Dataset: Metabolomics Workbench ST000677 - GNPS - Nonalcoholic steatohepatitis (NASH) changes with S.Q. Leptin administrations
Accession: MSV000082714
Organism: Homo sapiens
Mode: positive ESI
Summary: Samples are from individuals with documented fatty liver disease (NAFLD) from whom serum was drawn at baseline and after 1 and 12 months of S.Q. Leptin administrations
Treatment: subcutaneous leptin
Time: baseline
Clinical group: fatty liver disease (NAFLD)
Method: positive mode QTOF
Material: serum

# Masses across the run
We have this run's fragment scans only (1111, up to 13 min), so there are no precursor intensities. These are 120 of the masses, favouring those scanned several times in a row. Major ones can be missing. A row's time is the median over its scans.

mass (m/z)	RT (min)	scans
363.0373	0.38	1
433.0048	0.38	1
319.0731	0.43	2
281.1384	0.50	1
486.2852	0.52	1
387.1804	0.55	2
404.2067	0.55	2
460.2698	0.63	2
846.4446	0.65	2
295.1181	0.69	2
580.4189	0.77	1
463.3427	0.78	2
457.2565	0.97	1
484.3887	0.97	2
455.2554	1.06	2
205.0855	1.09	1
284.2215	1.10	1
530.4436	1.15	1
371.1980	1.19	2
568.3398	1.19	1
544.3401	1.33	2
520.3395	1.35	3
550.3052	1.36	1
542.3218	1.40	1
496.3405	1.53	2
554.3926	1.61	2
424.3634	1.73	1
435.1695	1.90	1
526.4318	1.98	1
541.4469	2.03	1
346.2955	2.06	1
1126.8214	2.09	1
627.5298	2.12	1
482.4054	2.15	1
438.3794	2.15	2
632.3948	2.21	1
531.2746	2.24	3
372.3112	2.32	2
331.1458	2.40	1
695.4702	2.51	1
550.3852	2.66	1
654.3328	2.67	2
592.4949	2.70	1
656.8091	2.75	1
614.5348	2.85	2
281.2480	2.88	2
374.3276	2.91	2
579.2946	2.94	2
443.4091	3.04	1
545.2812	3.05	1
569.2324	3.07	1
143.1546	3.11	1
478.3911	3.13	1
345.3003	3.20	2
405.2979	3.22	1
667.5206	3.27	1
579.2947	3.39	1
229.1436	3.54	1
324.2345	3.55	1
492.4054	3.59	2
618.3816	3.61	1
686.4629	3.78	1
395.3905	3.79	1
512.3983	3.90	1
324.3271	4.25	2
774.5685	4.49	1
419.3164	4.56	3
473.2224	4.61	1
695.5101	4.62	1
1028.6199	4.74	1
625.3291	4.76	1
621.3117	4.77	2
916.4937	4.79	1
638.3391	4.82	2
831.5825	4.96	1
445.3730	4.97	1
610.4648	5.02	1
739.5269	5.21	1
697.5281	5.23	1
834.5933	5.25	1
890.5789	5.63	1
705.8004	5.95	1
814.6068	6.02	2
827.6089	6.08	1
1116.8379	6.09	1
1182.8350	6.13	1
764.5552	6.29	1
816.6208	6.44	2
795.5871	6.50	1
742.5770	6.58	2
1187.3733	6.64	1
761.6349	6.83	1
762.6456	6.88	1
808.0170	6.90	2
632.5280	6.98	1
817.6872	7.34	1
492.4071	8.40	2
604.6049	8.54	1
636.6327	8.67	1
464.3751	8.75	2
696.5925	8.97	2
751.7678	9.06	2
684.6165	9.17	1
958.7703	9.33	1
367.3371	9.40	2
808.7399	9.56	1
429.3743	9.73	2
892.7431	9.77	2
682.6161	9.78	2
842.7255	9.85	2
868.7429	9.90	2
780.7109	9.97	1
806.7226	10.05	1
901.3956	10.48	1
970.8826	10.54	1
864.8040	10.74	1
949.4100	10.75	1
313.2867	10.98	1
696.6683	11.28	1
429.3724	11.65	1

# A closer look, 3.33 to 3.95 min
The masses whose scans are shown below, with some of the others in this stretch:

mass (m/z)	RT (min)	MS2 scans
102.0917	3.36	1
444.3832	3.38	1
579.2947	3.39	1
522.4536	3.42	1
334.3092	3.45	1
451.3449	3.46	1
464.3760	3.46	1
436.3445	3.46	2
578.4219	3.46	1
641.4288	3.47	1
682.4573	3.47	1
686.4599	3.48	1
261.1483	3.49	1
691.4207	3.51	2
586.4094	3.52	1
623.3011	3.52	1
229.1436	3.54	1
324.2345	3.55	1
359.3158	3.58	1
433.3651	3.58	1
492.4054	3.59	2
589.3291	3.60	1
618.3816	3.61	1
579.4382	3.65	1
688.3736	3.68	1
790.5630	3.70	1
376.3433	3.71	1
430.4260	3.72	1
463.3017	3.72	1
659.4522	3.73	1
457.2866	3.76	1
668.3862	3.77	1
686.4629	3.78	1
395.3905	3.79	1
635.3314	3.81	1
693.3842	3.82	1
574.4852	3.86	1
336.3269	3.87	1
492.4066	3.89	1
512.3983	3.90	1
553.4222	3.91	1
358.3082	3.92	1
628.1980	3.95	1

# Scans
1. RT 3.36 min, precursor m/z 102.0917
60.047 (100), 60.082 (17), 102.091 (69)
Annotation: Best ion formula, uncertain: C5H12NO+.

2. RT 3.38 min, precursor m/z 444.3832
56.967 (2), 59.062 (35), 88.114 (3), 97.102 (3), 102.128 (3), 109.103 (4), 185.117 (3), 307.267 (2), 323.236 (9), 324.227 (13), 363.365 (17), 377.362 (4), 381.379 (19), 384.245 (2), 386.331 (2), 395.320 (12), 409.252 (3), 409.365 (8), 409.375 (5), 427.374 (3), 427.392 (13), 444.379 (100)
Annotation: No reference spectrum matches. Formula: undetermined. Fragments with one fitting formula: 102.128 C6H16N+, 97.102 C7H13+.

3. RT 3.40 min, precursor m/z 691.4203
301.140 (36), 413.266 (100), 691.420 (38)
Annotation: Best ion formula, uncertain: C40H60NaO8+. Estimated probability 0.89.
Annotated peaks: m/z 691.420 C40H60NaO8+ (precursor); m/z 301.140 C16H22NaO4+

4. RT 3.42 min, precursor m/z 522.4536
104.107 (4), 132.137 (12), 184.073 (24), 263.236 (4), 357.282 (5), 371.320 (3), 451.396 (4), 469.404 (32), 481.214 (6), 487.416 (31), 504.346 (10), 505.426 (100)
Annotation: Best ion formula, uncertain: C32H60NO4+. This scan alone may not settle the call. Estimated probability 0.69.
Annotated peaks: m/z 505.426 C32H57O4+ (loss of NH3); m/z 487.416 C32H55O3+ (loss of H2O + NH3); m/z 469.404 C32H53O2+ (loss of 2 H2O + NH3); m/z 263.236 C18H31O+

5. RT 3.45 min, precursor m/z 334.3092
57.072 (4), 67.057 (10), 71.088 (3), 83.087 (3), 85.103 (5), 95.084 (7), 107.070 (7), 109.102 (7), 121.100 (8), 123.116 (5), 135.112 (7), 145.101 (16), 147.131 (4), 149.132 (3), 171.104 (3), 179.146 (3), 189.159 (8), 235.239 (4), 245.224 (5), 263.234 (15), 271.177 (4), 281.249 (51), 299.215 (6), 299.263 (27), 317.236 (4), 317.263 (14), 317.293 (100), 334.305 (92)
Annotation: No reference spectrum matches. Formula: undetermined. Fragments with one fitting formula: 109.102 C8H13+, 107.070 C4H11O3+.

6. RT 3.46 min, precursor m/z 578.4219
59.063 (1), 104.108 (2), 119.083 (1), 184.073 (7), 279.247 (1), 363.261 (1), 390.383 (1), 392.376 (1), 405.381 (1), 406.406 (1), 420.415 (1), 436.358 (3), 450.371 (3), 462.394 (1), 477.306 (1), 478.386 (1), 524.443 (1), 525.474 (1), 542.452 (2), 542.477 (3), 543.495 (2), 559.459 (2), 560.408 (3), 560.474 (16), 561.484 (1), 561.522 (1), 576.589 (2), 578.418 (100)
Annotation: [M+H]+ of LPC 22:1, C30H60NO7P (rule-based lipid annotation). The chain is known only by its carbons and double bonds.
Annotated peaks: m/z 578.418 C30H61NO7P+ (precursor); m/z 560.408 C30H59NO6P+ (loss of H2O); m/z 462.394 C29H52NO3+; m/z 450.371 C24H53NO4P+; m/z 436.358 C23H51NO4P+; m/z 406.406 C27H52NO+; m/z 184.073 C5H15NO4P+; m/z 104.108 C5H14NO+

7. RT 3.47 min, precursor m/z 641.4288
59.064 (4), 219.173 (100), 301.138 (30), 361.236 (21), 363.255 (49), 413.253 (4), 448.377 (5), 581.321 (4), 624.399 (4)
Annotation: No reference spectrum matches. Tentative formulas, best first: C36H57N4O6+, score 0.21.

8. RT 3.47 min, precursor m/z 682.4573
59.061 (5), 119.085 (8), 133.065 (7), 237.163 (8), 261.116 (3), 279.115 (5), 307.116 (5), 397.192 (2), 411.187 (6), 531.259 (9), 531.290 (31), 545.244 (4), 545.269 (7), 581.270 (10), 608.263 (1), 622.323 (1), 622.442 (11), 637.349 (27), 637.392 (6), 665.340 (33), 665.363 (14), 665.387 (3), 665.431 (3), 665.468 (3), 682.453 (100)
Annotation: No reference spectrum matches. Formula: undetermined. Fragments with one fitting formula: 119.085 C9H11+, 59.061 C2H7N2+.

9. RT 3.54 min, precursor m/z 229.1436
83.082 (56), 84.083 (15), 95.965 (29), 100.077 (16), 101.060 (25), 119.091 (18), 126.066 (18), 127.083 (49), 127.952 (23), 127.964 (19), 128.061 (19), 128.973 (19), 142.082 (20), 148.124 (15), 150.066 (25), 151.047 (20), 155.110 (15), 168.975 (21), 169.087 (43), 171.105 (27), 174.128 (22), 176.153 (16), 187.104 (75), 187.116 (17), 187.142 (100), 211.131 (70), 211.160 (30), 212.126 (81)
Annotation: Best ion formula, uncertain: C12H21O4+. This spectrum alone may not be enough to confirm it.

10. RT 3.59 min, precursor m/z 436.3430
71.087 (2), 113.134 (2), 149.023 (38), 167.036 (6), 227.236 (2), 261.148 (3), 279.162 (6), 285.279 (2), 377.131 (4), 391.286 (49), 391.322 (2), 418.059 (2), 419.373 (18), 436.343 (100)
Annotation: Ion C26H46NO4+, likely [M+NH4]+ of C26H42O4; structure open. Estimated probability 0.92. Likely class: Benzene and substituted derivatives.
Annotated peaks: m/z 436.343 C26H46NO4+ (precursor); m/z 391.322 C25H43O3+ (loss of CH3NO); m/z 391.286 C24H39O4+ (loss of C2H7N); m/z 285.279 C18H37O2+; m/z 149.023 C8H5O3+; m/z 113.134 C8H17+

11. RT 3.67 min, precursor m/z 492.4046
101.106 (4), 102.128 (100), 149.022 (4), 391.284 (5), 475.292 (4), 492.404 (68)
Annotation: Best ion formula, uncertain: C30H54NO4+. Estimated probability 0.81.
Annotated peaks: m/z 492.404 C30H54NO4+ (precursor); m/z 391.284 C24H39O4+

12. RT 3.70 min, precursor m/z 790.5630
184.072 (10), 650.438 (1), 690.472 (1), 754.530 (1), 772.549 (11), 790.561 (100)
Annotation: Best ion formula, uncertain: C42H81NO10P+. Estimated probability 0.90. Likely class: Glycerophospholipids.
Annotated peaks: m/z 790.561 C42H81NO10P+ (precursor); m/z 772.549 C42H79NO9P+ (loss of H2O); m/z 690.472 C36H69NO9P+; m/z 650.438 C33H65NO9P+; m/z 184.072 C5H15NO4P+

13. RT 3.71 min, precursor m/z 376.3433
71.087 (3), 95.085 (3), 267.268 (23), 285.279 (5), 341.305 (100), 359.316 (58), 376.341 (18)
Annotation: Ion C21H46NO4+, likely [M+NH4]+ of C21H42O4; structure open. Estimated probability 1.00. Likely class: Glycerolipids.
Annotated peaks: m/z 376.341 C21H46NO4+ (precursor); m/z 359.316 C21H43O4+ (loss of NH3); m/z 341.305 C21H41O3+ (loss of H2O + NH3); m/z 285.279 C18H37O2+ (loss of C3H9NO2); m/z 267.268 C18H35O+

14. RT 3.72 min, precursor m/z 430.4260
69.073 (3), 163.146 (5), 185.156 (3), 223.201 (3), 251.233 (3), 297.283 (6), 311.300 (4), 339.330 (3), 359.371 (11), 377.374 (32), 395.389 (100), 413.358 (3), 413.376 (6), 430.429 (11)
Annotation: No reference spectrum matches. Tentative formulas, best first: C26H56NO3+, score 0.35. Losses from the precursor: H2O + NH3 to 395.389.

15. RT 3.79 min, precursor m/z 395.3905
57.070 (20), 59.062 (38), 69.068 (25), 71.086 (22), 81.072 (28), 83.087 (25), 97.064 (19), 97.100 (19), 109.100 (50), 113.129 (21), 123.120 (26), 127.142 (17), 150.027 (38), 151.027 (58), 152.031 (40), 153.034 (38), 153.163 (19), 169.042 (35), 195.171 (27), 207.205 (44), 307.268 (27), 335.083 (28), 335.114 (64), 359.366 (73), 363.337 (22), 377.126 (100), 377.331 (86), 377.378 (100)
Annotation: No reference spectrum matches. Formula: undetermined. Losses from the precursor: H2O to 377.378, 2 H2O to 359.366. Fragments with one fitting formula: 153.163 C11H21+, 97.100 C7H13+, 83.087 C6H11+, 71.086 C5H11+, 57.070 C4H9+.

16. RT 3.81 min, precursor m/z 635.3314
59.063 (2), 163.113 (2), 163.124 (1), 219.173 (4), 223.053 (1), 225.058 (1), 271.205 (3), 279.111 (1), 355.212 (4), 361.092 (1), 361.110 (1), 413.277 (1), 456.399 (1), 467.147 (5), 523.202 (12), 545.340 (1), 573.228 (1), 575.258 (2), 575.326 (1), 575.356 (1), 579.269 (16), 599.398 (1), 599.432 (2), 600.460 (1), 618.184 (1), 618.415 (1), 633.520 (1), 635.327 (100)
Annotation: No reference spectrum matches. Formula: undetermined. Losses from the precursor: C4H8 to 579.269. Fragments with one fitting formula: 163.113 C11H15O+.

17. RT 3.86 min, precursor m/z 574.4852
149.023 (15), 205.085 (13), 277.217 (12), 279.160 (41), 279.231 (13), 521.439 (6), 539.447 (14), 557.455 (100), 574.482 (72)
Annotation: Best ion formula, uncertain: C36H64NO4+. Estimated probability 0.65.
Annotated peaks: m/z 574.482 C36H64NO4+ (precursor); m/z 557.455 C36H61O4+ (loss of NH3); m/z 539.447 C36H59O3+ (loss of H2O + NH3); m/z 521.439 C36H57O2+ (loss of 2 H2O + NH3); m/z 279.231 C18H31O2+; m/z 279.160 C16H23O4+; m/z 277.217 C18H29O2+; m/z 205.085 C12H13O3+; m/z 149.023 C8H5O3+

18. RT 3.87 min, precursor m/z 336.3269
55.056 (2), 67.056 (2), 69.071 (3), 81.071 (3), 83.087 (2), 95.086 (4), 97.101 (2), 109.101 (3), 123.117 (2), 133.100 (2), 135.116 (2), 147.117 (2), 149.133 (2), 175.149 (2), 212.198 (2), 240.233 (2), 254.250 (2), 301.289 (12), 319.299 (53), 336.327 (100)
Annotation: Ion formula C22H42NO+; adduct and structure open. Estimated probability 0.99.
Annotated peaks: m/z 336.327 C22H42NO+ (precursor); m/z 319.299 C22H39O+ (loss of NH3); m/z 301.289 C22H37+ (loss of H2O + NH3); m/z 135.116 C10H15+; m/z 123.117 C9H15+; m/z 109.101 C8H13+; m/z 95.086 C7H11+; m/z 83.087 C6H11+; m/z 81.071 C6H9+; m/z 69.071 C5H9+

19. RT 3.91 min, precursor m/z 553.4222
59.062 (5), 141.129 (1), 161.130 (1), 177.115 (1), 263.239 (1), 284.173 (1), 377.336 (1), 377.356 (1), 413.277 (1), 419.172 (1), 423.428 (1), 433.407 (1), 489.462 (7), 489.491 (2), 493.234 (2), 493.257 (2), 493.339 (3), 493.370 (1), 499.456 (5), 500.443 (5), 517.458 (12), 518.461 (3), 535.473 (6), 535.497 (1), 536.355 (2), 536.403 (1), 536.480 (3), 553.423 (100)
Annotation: Best ion formula, uncertain: C31H57N2O6+. This ion alone may not settle the call.

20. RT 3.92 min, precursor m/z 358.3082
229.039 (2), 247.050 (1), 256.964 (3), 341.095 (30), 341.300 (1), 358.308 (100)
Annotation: Ion formula C22H41NNaO+; adduct and structure open. This ion alone may not settle the call.

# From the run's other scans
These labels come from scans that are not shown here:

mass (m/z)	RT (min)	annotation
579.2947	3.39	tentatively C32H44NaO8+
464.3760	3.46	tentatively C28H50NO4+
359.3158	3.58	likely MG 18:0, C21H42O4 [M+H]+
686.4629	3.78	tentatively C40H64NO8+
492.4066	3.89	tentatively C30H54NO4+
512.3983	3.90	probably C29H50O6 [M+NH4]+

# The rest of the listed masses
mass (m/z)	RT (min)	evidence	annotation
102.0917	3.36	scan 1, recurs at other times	tentatively C5H12NO+ (perhaps background, or a peak's tail)
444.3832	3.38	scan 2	not assigned
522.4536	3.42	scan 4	tentatively C32H60NO4+
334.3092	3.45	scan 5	not assigned
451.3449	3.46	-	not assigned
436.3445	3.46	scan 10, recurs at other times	probably C26H42O4 [M+NH4]+ (perhaps background, or a peak's tail)
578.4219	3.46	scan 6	LPC 22:1, C30H60NO7P [M+H]+
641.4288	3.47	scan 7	not assigned
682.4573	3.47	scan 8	not assigned
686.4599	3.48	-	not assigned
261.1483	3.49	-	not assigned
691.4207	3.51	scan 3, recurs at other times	tentatively C40H60NaO8+ (perhaps background, or a peak's tail)
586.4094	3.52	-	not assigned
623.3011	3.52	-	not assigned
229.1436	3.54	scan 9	tentatively C12H21O4+
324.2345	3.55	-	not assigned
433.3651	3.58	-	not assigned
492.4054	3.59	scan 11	tentatively C30H54NO4+
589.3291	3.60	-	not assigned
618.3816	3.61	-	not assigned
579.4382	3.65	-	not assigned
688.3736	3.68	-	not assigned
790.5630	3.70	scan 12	tentatively C42H81NO10P+
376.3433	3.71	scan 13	probably C21H42O4 [M+NH4]+
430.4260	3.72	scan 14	not assigned
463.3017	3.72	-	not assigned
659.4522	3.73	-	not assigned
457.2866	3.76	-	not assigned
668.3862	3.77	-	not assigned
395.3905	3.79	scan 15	not assigned
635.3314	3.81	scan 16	not assigned
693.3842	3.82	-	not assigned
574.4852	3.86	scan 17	tentatively C36H64NO4+
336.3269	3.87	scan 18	C22H42NO+
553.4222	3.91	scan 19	tentatively C31H57N2O6+
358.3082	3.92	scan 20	probably C22H41NNaO+
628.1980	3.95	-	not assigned